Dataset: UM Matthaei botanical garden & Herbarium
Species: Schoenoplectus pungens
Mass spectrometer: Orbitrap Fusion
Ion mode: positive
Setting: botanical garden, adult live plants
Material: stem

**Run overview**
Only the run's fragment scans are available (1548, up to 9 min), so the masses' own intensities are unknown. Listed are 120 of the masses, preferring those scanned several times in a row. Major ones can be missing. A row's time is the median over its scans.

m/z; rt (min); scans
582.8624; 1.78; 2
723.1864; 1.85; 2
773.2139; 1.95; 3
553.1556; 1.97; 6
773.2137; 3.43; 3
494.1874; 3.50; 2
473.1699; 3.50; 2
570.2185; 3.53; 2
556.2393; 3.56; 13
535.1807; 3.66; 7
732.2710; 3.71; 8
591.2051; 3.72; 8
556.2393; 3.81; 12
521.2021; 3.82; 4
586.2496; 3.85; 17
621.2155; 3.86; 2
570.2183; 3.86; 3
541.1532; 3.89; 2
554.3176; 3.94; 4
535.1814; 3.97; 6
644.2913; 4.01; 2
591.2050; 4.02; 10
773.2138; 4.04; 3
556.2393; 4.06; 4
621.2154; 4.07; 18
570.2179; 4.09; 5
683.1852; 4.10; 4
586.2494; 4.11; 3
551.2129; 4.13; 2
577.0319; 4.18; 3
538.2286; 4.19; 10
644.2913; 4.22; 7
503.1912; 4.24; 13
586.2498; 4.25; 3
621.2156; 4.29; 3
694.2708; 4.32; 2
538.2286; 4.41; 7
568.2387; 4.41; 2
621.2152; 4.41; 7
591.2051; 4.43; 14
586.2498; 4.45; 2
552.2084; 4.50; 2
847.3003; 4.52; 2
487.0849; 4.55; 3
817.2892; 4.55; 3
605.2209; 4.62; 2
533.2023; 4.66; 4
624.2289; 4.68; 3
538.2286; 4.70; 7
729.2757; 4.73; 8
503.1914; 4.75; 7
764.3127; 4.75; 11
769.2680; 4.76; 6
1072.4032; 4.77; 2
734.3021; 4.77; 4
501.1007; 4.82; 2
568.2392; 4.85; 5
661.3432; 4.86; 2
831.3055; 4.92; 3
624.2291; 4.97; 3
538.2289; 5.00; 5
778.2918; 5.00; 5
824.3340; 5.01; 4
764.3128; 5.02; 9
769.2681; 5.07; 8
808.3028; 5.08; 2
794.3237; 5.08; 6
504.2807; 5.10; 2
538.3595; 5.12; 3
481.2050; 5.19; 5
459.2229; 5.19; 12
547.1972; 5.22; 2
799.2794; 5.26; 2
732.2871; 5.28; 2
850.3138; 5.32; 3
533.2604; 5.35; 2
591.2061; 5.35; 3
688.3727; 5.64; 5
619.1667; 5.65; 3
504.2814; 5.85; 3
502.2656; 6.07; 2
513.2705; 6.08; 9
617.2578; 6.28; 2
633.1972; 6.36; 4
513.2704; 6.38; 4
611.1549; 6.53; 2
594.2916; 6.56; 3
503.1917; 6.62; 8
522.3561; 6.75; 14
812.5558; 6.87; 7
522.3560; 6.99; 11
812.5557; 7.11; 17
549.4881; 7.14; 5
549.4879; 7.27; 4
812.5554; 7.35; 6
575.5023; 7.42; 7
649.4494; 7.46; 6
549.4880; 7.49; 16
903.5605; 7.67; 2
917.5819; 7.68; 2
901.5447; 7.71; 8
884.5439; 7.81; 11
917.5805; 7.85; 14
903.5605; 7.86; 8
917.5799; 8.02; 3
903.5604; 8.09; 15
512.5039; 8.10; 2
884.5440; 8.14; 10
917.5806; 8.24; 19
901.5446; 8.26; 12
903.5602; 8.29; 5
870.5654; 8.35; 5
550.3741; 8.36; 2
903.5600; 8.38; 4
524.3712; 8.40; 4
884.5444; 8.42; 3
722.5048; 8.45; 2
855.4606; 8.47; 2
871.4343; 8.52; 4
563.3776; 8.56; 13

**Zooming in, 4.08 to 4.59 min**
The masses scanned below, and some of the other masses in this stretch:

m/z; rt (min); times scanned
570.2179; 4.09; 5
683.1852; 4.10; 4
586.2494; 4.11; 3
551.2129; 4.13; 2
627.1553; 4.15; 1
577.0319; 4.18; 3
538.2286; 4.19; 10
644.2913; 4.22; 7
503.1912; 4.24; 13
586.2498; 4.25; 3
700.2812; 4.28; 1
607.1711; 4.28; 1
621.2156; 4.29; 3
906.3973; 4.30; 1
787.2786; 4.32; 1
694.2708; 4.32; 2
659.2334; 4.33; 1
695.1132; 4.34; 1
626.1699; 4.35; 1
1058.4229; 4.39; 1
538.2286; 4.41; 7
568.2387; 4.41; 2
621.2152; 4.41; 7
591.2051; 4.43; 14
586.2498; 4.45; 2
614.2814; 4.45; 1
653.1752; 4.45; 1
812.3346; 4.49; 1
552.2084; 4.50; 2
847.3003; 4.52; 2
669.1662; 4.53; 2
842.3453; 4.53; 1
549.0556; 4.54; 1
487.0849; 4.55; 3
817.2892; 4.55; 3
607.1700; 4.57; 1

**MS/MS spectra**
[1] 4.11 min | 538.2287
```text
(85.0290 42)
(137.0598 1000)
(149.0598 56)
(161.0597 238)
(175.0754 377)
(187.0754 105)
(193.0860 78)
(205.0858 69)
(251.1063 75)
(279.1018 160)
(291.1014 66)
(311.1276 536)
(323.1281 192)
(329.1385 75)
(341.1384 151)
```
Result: Dehydrodiconiferyl alcohol 4-O-beta-D-glucopyranoside, C26H32O11, [M+NH4]+, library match (level 2). SMILES COc1cc(C2Oc3c(OC)cc(C=CCO)cc3C2CO)ccc1OC1OC(CO)C(O)C(O)C1O Regioisomers cannot be ruled out by MS2. Class: 2-arylbenzofuran flavonoids.
Peak assignments:
- 85.0290 C4H5O2+
- 137.0598 C8H9O2+
- 149.0598 C9H9O2+
- 161.0597 C10H9O2+
- 175.0754 C11H11O2+
- 187.0754 C12H11O2+
- 193.0860 C11H13O3+
- 205.0858 C12H13O3+
- 279.1018 C18H15O3+
- 291.1014 C19H15O3+
- 311.1276 C19H19O4+
- 329.1385 C19H21O5+
- 341.1384 C20H21O5+

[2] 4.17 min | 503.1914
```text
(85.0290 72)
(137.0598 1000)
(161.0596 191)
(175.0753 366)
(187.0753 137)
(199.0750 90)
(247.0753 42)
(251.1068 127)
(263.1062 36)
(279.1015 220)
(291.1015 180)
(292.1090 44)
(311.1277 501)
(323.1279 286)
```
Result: Elutes with scan 1, and together they fit one molecule, C26H32O11, as [M+NH4]+ there and [M+H-H2O]+ here. The ion is then C26H31O10+.
Peak assignments:
- 85.0290 C4H5O2+
- 137.0598 C8H9O2+
- 161.0596 C10H9O2+
- 175.0753 C11H11O2+
- 187.0753 C12H11O2+
- 247.0753 C17H11O2+
- 251.1068 C17H15O2+
- 279.1015 C18H15O3+
- 291.1015 C19H15O3+
- 311.1277 C19H19O4+
- 323.1279 C20H19O4+

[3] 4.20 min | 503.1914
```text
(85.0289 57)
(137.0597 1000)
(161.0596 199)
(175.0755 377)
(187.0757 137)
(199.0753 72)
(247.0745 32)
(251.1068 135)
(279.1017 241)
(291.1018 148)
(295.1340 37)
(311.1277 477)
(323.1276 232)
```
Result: Comes out with scan 1, and together they fit one molecule, C26H32O11, as [M+NH4]+ there and [M+H-H2O]+ here. That would make the ion C26H31O10+.
Peak assignments:
- 85.0289 C4H5O2+
- 137.0597 C8H9O2+
- 161.0596 C10H9O2+
- 175.0755 C11H11O2+
- 187.0757 C12H11O2+
- 199.0753 C13H11O2+
- 251.1068 C17H15O2+
- 279.1017 C18H15O3+
- 291.1018 C19H15O3+
- 311.1277 C19H19O4+
- 323.1276 C20H19O4+

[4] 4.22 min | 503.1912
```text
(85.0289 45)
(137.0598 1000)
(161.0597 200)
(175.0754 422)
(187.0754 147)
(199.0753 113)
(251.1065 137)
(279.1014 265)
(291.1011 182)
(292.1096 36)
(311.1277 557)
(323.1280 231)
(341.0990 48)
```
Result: Appears at about the same time as scan 1, and the two masses fit one molecule, C26H32O11, as [M+NH4]+ there and [M+H-H2O]+ here. The ion is then C26H31O10+.
Peak assignments:
- 85.0289 C4H5O2+
- 137.0598 C8H9O2+
- 161.0597 C10H9O2+
- 175.0754 C11H11O2+
- 187.0754 C12H11O2+
- 199.0753 C13H11O2+
- 251.1065 C17H15O2+
- 279.1014 C18H15O3+
- 311.1277 C19H19O4+
- 323.1280 C20H19O4+

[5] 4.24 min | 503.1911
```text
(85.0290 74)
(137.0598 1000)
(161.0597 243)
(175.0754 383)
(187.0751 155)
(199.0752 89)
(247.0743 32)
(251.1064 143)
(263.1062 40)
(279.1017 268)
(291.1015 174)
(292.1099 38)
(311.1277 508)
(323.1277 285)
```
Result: Appears at about the same time as scan 1, and together they fit one molecule, C26H32O11, as [M+NH4]+ there and [M+H-H2O]+ here. That would make the ion C26H31O10+.
Peak assignments:
- 85.0290 C4H5O2+
- 137.0598 C8H9O2+
- 161.0597 C10H9O2+
- 175.0754 C11H11O2+
- 187.0751 C12H11O2+
- 199.0752 C13H11O2+
- 251.1064 C17H15O2+
- 279.1017 C18H15O3+
- 291.1015 C19H15O3+
- 311.1277 C19H19O4+
- 323.1277 C20H19O4+

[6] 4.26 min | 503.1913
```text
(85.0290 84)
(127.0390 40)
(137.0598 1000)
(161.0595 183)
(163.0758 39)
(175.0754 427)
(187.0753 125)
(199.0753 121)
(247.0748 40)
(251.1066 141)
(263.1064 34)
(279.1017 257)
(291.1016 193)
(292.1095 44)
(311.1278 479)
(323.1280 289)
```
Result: Comes out with scan 1, and together they fit one molecule, C26H32O11, as [M+NH4]+ there and [M+H-H2O]+ here. The ion is then C26H31O10+.
Peak assignments:
- 85.0290 C4H5O2+
- 137.0598 C8H9O2+
- 161.0595 C10H9O2+
- 175.0754 C11H11O2+
- 187.0753 C12H11O2+
- 199.0753 C13H11O2+
- 251.1066 C17H15O2+
- 279.1017 C18H15O3+
- 291.1016 C19H15O3+
- 311.1278 C19H19O4+
- 323.1280 C20H19O4+

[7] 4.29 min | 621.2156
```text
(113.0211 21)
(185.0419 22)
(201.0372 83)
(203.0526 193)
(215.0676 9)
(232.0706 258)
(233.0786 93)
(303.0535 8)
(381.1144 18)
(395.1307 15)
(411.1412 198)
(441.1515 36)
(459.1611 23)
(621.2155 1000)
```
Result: Likely formula C28H38O14 ([M+Na]+, ion C28H38NaO14+). (p = 1.00).
Structure candidates for C28H38O14 [M+Na]+, most likely first:
- 0.49 COc1cc(C(OC2OC(CO)C(O)C(O)C2O)C(CO)Oc2c(OC)cc(C=CCO)cc2OC)cc(OC)c1O
- 0.10 COc1cc(C(O)C(COC2OC(CO)C(O)C(O)C2O)Oc2c(OC)cc(CC=CO)cc2OC)cc(OC)c1O
- 0.04 COc1cc(C(O)C(COC2C(O)OC(CO)C(O)C2O)Oc2c(OC)cc(C=CCO)cc2OC)cc(OC)c1O
- 0.37 not listed
Peak assignments:
- 113.0211 C3H6NaO3+
- 185.0419 C6H10NaO5+
- 201.0372 C6H10NaO6+
- 203.0526 C6H12NaO6+
- 232.0706 C11H13NaO4+•
- 233.0786 C11H14NaO4+
- 411.1412 C21H24NaO7+
- 621.2155 C28H38NaO14+ (precursor)

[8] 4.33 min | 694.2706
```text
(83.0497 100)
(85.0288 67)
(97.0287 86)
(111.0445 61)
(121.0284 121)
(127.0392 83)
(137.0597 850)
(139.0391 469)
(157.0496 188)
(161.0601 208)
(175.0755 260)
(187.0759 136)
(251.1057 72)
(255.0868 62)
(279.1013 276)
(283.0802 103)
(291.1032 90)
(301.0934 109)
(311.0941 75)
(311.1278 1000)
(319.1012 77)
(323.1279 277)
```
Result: Likely formula C33H40O15 ([M+NH4]+, ion C33H44NO15+). (p = 0.97). Likely class: 2-arylbenzofuran flavonoids.
Peak assignments:
- 83.0497 C5H7O+
- 85.0288 C4H5O2+
- 97.0287 C5H5O2+
- 111.0445 C6H7O2+
- 121.0284 C7H5O2+
- 127.0392 C6H7O3+
- 137.0597 C8H9O2+
- 139.0391 C7H7O3+
- 157.0496 C7H9O4+
- 161.0601 C10H9O2+
- 175.0755 C11H11O2+
- 187.0759 C12H11O2+
- 255.0868 C12H15O6+
- 291.1032 C19H15O3+
- 301.0934 C13H17O8+
- 311.1278 C19H19O4+
- 323.1279 C20H19O4+

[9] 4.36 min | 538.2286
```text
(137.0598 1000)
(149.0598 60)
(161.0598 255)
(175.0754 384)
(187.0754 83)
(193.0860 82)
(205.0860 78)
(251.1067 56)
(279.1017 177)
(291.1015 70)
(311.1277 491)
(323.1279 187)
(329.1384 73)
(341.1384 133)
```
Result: Dehydrodiconiferyl alcohol 4-O-beta-D-glucopyranoside, C26H32O11, [M+NH4]+, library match (level 2). SMILES COc1cc(C2Oc3c(OC)cc(C=CCO)cc3C2CO)ccc1OC1OC(CO)C(O)C(O)C1O Regioisomers cannot be ruled out by MS2.
Peak assignments:
- 137.0598 C8H9O2+
- 149.0598 C9H9O2+
- 161.0598 C10H9O2+
- 175.0754 C11H11O2+
- 187.0754 C12H11O2+
- 193.0860 C11H13O3+
- 205.0860 C12H13O3+
- 251.1067 C17H15O2+
- 279.1017 C18H15O3+
- 291.1015 C19H15O3+
- 311.1277 C19H19O4+
- 329.1384 C19H21O5+
- 341.1384 C20H21O5+

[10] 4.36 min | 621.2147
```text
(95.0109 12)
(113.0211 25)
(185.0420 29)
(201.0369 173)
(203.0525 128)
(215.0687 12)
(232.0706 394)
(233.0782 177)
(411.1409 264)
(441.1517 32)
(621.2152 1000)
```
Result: Likely formula C28H38O14 ([M+Na]+, ion C28H38NaO14+). (p = 1.00).
Structure candidates for C28H38O14 [M+Na]+, most likely first:
- 0.49 COc1cc(C(OC2OC(CO)C(O)C(O)C2O)C(CO)Oc2c(OC)cc(C=CCO)cc2OC)cc(OC)c1O
- 0.10 COc1cc(C(O)C(COC2OC(CO)C(O)C(O)C2O)Oc2c(OC)cc(CC=CO)cc2OC)cc(OC)c1O
- 0.04 COc1cc(C(O)C(COC2C(O)OC(CO)C(O)C2O)Oc2c(OC)cc(C=CCO)cc2OC)cc(OC)c1O
- 0.37 not listed
Peak assignments:
- 113.0211 C3H6NaO3+
- 185.0420 C6H10NaO5+
- 201.0369 C6H10NaO6+
- 203.0525 C6H12NaO6+
- 232.0706 C11H13NaO4+•
- 233.0782 C11H14NaO4+
- 441.1517 C22H26NaO8+
- 621.2152 C28H38NaO14+ (precursor)

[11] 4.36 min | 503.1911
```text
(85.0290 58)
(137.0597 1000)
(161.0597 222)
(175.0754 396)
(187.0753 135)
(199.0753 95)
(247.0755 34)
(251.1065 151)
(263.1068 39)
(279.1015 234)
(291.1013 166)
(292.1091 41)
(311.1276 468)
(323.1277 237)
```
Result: This mass peaks at the same time as that of scan 1, and the two masses fit one molecule, C26H32O11, as [M+NH4]+ there and [M+H-H2O]+ here. The ion is then C26H31O10+.
Peak assignments:
- 85.0290 C4H5O2+
- 137.0597 C8H9O2+
- 161.0597 C10H9O2+
- 175.0754 C11H11O2+
- 187.0753 C12H11O2+
- 199.0753 C13H11O2+
- 251.1065 C17H15O2+
- 279.1015 C18H15O3+
- 291.1013 C19H15O3+
- 311.1276 C19H19O4+
- 323.1277 C20H19O4+

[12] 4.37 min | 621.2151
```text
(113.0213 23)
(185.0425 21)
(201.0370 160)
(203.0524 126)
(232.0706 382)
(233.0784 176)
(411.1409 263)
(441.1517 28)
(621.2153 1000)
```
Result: Likely formula C28H38O14 ([M+Na]+, ion C28H38NaO14+). (p = 1.00).
Structure candidates for C28H38O14 [M+Na]+, most likely first:
- 0.49 COc1cc(C(OC2OC(CO)C(O)C(O)C2O)C(CO)Oc2c(OC)cc(C=CCO)cc2OC)cc(OC)c1O
- 0.10 COc1cc(C(O)C(COC2OC(CO)C(O)C(O)C2O)Oc2c(OC)cc(CC=CO)cc2OC)cc(OC)c1O
- 0.04 COc1cc(C(O)C(COC2C(O)OC(CO)C(O)C2O)Oc2c(OC)cc(C=CCO)cc2OC)cc(OC)c1O
- 0.37 not listed
Peak assignments:
- 113.0213 C3H6NaO3+
- 185.0425 C6H10NaO5+
- 201.0370 C6H10NaO6+
- 203.0524 C6H12NaO6+
- 232.0706 C11H13NaO4+•
- 233.0784 C11H14NaO4+
- 441.1517 C22H26NaO8+
- 621.2153 C28H38NaO14+ (precursor)

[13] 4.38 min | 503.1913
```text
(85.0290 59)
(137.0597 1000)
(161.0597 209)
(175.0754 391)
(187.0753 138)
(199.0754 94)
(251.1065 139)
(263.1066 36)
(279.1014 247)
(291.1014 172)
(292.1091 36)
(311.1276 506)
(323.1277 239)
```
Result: This mass peaks at the same time as that of scan 1, and together they fit one molecule, C26H32O11, as [M+NH4]+ there and [M+H-H2O]+ here. The ion is then C26H31O10+.
Peak assignments:
- 85.0290 C4H5O2+
- 137.0597 C8H9O2+
- 161.0597 C10H9O2+
- 175.0754 C11H11O2+
- 187.0753 C12H11O2+
- 199.0754 C13H11O2+
- 251.1065 C17H15O2+
- 279.1014 C18H15O3+
- 291.1014 C19H15O3+
- 311.1276 C19H19O4+
- 323.1277 C20H19O4+

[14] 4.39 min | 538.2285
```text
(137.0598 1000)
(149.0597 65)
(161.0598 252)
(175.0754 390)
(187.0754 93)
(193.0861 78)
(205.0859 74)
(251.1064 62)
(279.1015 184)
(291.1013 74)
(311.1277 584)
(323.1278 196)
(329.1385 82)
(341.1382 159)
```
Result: [M+NH4]+, C26H32O11, COc1cc(C2Oc3c(OC)cc(C=CCO)cc3C2CO)ccc1OC1OC(CO)C(O)C(O)C1O, Dehydrodiconiferyl alcohol 4-O-beta-D-glucopyranoside [level 2] No standard was run, so an isomer is possible.
Peak assignments:
- 137.0598 C8H9O2+
- 149.0597 C9H9O2+
- 161.0598 C10H9O2+
- 175.0754 C11H11O2+
- 187.0754 C12H11O2+
- 193.0861 C11H13O3+
- 205.0859 C12H13O3+
- 279.1015 C18H15O3+
- 291.1013 C19H15O3+
- 311.1277 C19H19O4+
- 329.1385 C19H21O5+
- 341.1382 C20H21O5+

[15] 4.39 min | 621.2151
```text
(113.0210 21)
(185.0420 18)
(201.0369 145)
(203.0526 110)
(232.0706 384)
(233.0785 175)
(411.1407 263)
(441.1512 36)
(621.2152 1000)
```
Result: Likely formula C28H38O14 ([M+Na]+, ion C28H38NaO14+). (p = 1.00).
Structure candidates for C28H38O14 [M+Na]+, most likely first:
- 0.49 COc1cc(C(OC2OC(CO)C(O)C(O)C2O)C(CO)Oc2c(OC)cc(C=CCO)cc2OC)cc(OC)c1O
- 0.10 COc1cc(C(O)C(COC2OC(CO)C(O)C(O)C2O)Oc2c(OC)cc(CC=CO)cc2OC)cc(OC)c1O
- 0.04 COc1cc(C(O)C(COC2C(O)OC(CO)C(O)C2O)Oc2c(OC)cc(C=CCO)cc2OC)cc(OC)c1O
- 0.37 not listed
Peak assignments:
- 113.0210 C3H6NaO3+
- 185.0420 C6H10NaO5+
- 201.0369 C6H10NaO6+
- 203.0526 C6H12NaO6+
- 232.0706 C11H13NaO4+•
- 233.0785 C11H14NaO4+
- 621.2152 C28H38NaO14+ (precursor)

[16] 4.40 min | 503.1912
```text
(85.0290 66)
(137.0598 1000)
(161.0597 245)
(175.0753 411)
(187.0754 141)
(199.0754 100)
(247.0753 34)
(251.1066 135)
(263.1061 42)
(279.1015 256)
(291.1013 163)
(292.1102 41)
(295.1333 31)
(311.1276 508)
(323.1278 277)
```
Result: This mass peaks at the same time as that of scan 1, and the two masses fit one molecule, C26H32O11, as [M+NH4]+ there and [M+H-H2O]+ here. So this ion is probably C26H31O10+.
Peak assignments:
- 85.0290 C4H5O2+
- 137.0598 C8H9O2+
- 161.0597 C10H9O2+
- 175.0753 C11H11O2+
- 187.0754 C12H11O2+
- 199.0754 C13H11O2+
- 251.1066 C17H15O2+
- 279.1015 C18H15O3+
- 291.1013 C19H15O3+
- 311.1276 C19H19O4+
- 323.1278 C20H19O4+

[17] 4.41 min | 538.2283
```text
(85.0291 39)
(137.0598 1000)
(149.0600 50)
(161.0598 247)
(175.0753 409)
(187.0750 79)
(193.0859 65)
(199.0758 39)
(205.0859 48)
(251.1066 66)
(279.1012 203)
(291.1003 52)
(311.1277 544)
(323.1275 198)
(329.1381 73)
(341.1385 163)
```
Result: C26H32O11, [M+NH4]+: Dehydrodiconiferyl alcohol 4-O-beta-D-glucopyranoside or an isomer (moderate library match). COc1cc(C2Oc3c(OC)cc(C=CCO)cc3C2CO)ccc1OC1OC(CO)C(O)C(O)C1O. Compound class: Phenylpropanoids and polyketides > 2-arylbenzofuran flavonoids.
Peak assignments:
- 85.0291 C4H5O2+
- 137.0598 C8H9O2+
- 149.0600 C9H9O2+
- 161.0598 C10H9O2+
- 175.0753 C11H11O2+
- 187.0750 C12H11O2+
- 193.0859 C11H13O3+
- 199.0758 C13H11O2+
- 205.0859 C12H13O3+
- 251.1066 C17H15O2+
- 311.1277 C19H19O4+
- 329.1381 C19H21O5+
- 341.1385 C20H21O5+

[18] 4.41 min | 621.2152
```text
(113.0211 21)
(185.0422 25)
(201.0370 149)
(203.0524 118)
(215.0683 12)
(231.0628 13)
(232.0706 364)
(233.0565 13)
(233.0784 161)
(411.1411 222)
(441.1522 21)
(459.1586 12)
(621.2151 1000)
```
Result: Likely formula C28H38O14 ([M+Na]+, ion C28H38NaO14+). (p = 1.00).
Structure candidates for C28H38O14 [M+Na]+, most likely first:
- 0.49 COc1cc(C(OC2OC(CO)C(O)C(O)C2O)C(CO)Oc2c(OC)cc(C=CCO)cc2OC)cc(OC)c1O
- 0.10 COc1cc(C(O)C(COC2OC(CO)C(O)C(O)C2O)Oc2c(OC)cc(CC=CO)cc2OC)cc(OC)c1O
- 0.04 COc1cc(C(O)C(COC2C(O)OC(CO)C(O)C2O)Oc2c(OC)cc(C=CCO)cc2OC)cc(OC)c1O
- 0.37 not listed
Peak assignments:
- 113.0211 C3H6NaO3+
- 185.0422 C6H10NaO5+
- 201.0370 C6H10NaO6+
- 203.0524 C6H12NaO6+
- 232.0706 C11H13NaO4+•
- 233.0784 C11H14NaO4+
- 411.1411 C21H24NaO7+
- 441.1522 C22H26NaO8+
- 621.2151 C28H38NaO14+ (precursor)

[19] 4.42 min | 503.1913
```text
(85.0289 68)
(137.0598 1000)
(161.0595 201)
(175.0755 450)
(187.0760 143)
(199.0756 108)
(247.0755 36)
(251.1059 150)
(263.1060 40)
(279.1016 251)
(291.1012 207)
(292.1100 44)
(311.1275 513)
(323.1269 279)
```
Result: This mass peaks at the same time as that of scan 1, and together they fit one molecule, C26H32O11, as [M+NH4]+ there and [M+H-H2O]+ here. So this ion is probably C26H31O10+.
Peak assignments:
- 85.0289 C4H5O2+
- 137.0598 C8H9O2+
- 161.0595 C10H9O2+
- 175.0755 C11H11O2+
- 187.0760 C12H11O2+
- 199.0756 C13H11O2+
- 279.1016 C18H15O3+
- 311.1275 C19H19O4+

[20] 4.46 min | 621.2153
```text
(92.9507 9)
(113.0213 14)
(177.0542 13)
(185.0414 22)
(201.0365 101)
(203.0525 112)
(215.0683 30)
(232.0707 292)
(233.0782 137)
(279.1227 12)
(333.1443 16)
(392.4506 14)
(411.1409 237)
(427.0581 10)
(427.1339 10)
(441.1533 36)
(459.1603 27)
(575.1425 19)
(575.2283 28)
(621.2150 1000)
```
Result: Likely formula C28H38O14 ([M+Na]+, ion C28H38NaO14+). (p = 0.98).
Structure candidates for C28H38O14 [M+Na]+, most likely first:
- 0.49 COc1cc(C(OC2OC(CO)C(O)C(O)C2O)C(CO)Oc2c(OC)cc(C=CCO)cc2OC)cc(OC)c1O
- 0.10 COc1cc(C(O)C(COC2OC(CO)C(O)C(O)C2O)Oc2c(OC)cc(CC=CO)cc2OC)cc(OC)c1O
- 0.04 COc1cc(C(O)C(COC2C(O)OC(CO)C(O)C2O)Oc2c(OC)cc(C=CCO)cc2OC)cc(OC)c1O
- 0.37 not listed
Peak assignments:
- 113.0213 C3H6NaO3+
- 203.0525 C6H12NaO6+
- 215.0683 C11H12NaO3+
- 232.0707 C11H13NaO4+•
- 233.0782 C11H14NaO4+
- 279.1227 C15H19O5+
- 441.1533 C22H26NaO8+
- 621.2150 C28H38NaO14+ (precursor)

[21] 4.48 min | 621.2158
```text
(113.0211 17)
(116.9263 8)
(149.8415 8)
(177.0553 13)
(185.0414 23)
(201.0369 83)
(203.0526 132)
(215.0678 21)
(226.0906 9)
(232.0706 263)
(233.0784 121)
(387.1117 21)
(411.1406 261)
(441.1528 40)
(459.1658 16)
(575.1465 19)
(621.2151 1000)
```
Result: Likely formula C28H38O14 ([M+Na]+, ion C28H38NaO14+). (p = 0.99).
Structure candidates for C28H38O14 [M+Na]+, most likely first:
- 0.49 COc1cc(C(OC2OC(CO)C(O)C(O)C2O)C(CO)Oc2c(OC)cc(C=CCO)cc2OC)cc(OC)c1O
- 0.10 COc1cc(C(O)C(COC2OC(CO)C(O)C(O)C2O)Oc2c(OC)cc(CC=CO)cc2OC)cc(OC)c1O
- 0.04 COc1cc(C(O)C(COC2C(O)OC(CO)C(O)C2O)Oc2c(OC)cc(C=CCO)cc2OC)cc(OC)c1O
- 0.37 not listed
Peak assignments:
- 113.0211 C3H6NaO3+
- 177.0553 C10H9O3+
- 201.0369 C6H10NaO6+
- 203.0526 C6H12NaO6+
- 215.0678 C11H12NaO3+
- 232.0706 C11H13NaO4+•
- 233.0784 C11H14NaO4+
- 387.1117 C11H24NaO13+
- 441.1528 C22H26NaO8+
- 621.2151 C28H38NaO14+ (precursor)

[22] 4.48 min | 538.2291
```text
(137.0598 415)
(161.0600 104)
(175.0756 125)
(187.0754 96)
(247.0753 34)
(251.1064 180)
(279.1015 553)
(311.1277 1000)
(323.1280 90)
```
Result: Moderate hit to Dehydrodiconiferyl alcohol 4-O-beta-D-glucopyranoside, C1(O)C(CO)OC(Oc2ccc(C3Oc4c(OC)cc(C=CCO)cc4C3CO)cc2OC)C(O)C1O; C26H32O11 as [M+NH4]+. The formula is firmer than the structure. (2-arylbenzofuran flavonoids).
Peak assignments:
- 137.0598 C8H9O2+
- 161.0600 C10H9O2+
- 175.0756 C11H11O2+
- 187.0754 C12H11O2+
- 247.0753 C17H11O2+
- 251.1064 C17H15O2+
- 279.1015 C18H15O3+
- 311.1277 C19H19O4+

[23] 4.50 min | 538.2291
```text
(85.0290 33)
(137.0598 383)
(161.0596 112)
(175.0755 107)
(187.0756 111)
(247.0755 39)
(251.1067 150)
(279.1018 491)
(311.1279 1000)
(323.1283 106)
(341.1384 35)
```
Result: C26H32O11, [M+NH4]+: Dehydrodiconiferyl alcohol 4-O-beta-D-glucopyranoside or an isomer (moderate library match). COc1cc(C2Oc3c(OC)cc(C=CCO)cc3C2CO)ccc1OC1OC(CO)C(O)C(O)C1O. Compound class: Phenylpropanoids and polyketides > 2-arylbenzofuran flavonoids.
Peak assignments:
- 85.0290 C4H5O2+
- 137.0598 C8H9O2+
- 161.0596 C10H9O2+
- 175.0755 C11H11O2+
- 187.0756 C12H11O2+
- 247.0755 C17H11O2+
- 251.1067 C17H15O2+
- 279.1018 C18H15O3+
- 311.1279 C19H19O4+
- 341.1384 C20H21O5+

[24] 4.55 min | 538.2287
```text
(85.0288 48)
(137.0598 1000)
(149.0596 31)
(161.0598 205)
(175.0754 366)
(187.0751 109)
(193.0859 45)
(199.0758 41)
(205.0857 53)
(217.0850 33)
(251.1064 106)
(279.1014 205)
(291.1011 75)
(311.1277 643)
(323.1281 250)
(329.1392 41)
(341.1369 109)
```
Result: C26H32O11, [M+NH4]+: Dehydrodiconiferyl alcohol 4-O-beta-D-glucopyranoside or an isomer (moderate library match). COc1cc(C2Oc3c(OC)cc(C=CCO)cc3C2CO)ccc1OC1OC(CO)C(O)C(O)C1O.
Peak assignments:
- 85.0288 C4H5O2+
- 137.0598 C8H9O2+
- 149.0596 C9H9O2+
- 161.0598 C10H9O2+
- 175.0754 C11H11O2+
- 187.0751 C12H11O2+
- 193.0859 C11H13O3+
- 199.0758 C13H11O2+
- 205.0857 C12H13O3+
- 279.1014 C18H15O3+
- 311.1277 C19H19O4+
- 329.1392 C19H21O5+

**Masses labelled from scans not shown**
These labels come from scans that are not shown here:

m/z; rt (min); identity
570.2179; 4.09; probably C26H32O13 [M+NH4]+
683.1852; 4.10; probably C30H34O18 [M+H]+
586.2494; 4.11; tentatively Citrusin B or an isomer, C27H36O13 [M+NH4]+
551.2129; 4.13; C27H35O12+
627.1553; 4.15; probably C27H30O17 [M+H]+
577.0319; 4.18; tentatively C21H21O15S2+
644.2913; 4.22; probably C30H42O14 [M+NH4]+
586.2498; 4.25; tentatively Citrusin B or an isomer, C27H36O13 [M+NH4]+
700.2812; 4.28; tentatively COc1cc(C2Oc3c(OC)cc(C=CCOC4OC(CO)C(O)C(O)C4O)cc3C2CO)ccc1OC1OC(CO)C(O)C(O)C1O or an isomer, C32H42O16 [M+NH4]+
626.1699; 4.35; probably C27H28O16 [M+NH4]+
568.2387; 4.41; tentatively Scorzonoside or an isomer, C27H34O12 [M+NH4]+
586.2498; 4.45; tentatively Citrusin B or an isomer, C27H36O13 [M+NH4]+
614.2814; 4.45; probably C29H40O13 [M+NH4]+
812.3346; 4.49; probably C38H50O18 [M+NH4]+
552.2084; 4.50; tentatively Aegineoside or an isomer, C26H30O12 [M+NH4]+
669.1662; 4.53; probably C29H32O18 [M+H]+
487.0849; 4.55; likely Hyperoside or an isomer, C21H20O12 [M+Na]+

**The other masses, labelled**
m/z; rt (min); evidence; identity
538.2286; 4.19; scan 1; putatively Dehydrodiconiferyl alcohol 4-O-beta-D-glucopyranoside or an isomer, C26H32O11 [M+NH4]+
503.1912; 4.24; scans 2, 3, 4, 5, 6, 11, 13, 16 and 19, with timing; probably [M+H-H2O]+ of the molecule that gives 538.2286 (C26H32O11)
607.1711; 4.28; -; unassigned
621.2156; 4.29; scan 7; probably C28H38O14 [M+Na]+
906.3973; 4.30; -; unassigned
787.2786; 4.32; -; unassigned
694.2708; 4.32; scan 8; probably C33H40O15 [M+NH4]+
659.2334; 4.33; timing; probably [M+H-H2O]+ of the molecule that gives 694.2708 (C33H40O15)
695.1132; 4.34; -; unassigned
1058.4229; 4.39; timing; probably [2M+NH4]+ of the molecule that gives 538.2286 (C26H32O11)
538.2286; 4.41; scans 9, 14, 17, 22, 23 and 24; putatively Dehydrodiconiferyl alcohol 4-O-beta-D-glucopyranoside or an isomer, C26H32O11 [M+NH4]+
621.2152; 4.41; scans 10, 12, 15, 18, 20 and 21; probably C28H38O14 [M+Na]+
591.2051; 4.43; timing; probably [M+Na]+ of the molecule that gives 586.2498 (tentatively Citrusin B or an isomer)
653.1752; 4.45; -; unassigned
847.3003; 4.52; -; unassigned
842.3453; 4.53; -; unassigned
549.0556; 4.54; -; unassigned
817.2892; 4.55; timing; probably [M+Na]+ of the molecule that gives 812.3346 (C38H50O18)
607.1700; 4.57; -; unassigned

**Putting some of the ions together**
- At 4.19 min, 2 masses probably come from one molecule, putatively Dehydrodiconiferyl alcohol 4-O-beta-D-glucopyranoside or an isomer (C26H32O11): 538.2286 [M+NH4]+ and 503.1912 [M+H-H2O]+.
- At 4.32 min, 2 masses probably come from one molecule, C33H40O15: 694.2708 [M+NH4]+ and 659.2334 [M+H-H2O]+.
- At 4.41 min, 2 masses probably come from one molecule, putatively Dehydrodiconiferyl alcohol 4-O-beta-D-glucopyranoside or an isomer (C26H32O11): 538.2286 [M+NH4]+ and 1058.4229 [2M+NH4]+.
- At 4.45 min, 2 masses probably come from one molecule, tentatively Citrusin B or an isomer (C27H36O13): 586.2498 [M+NH4]+ and 591.2051 [M+Na]+.
- At 4.49 min, 2 masses probably come from one molecule, C38H50O18: 812.3346 [M+NH4]+ and 817.2892 [M+Na]+.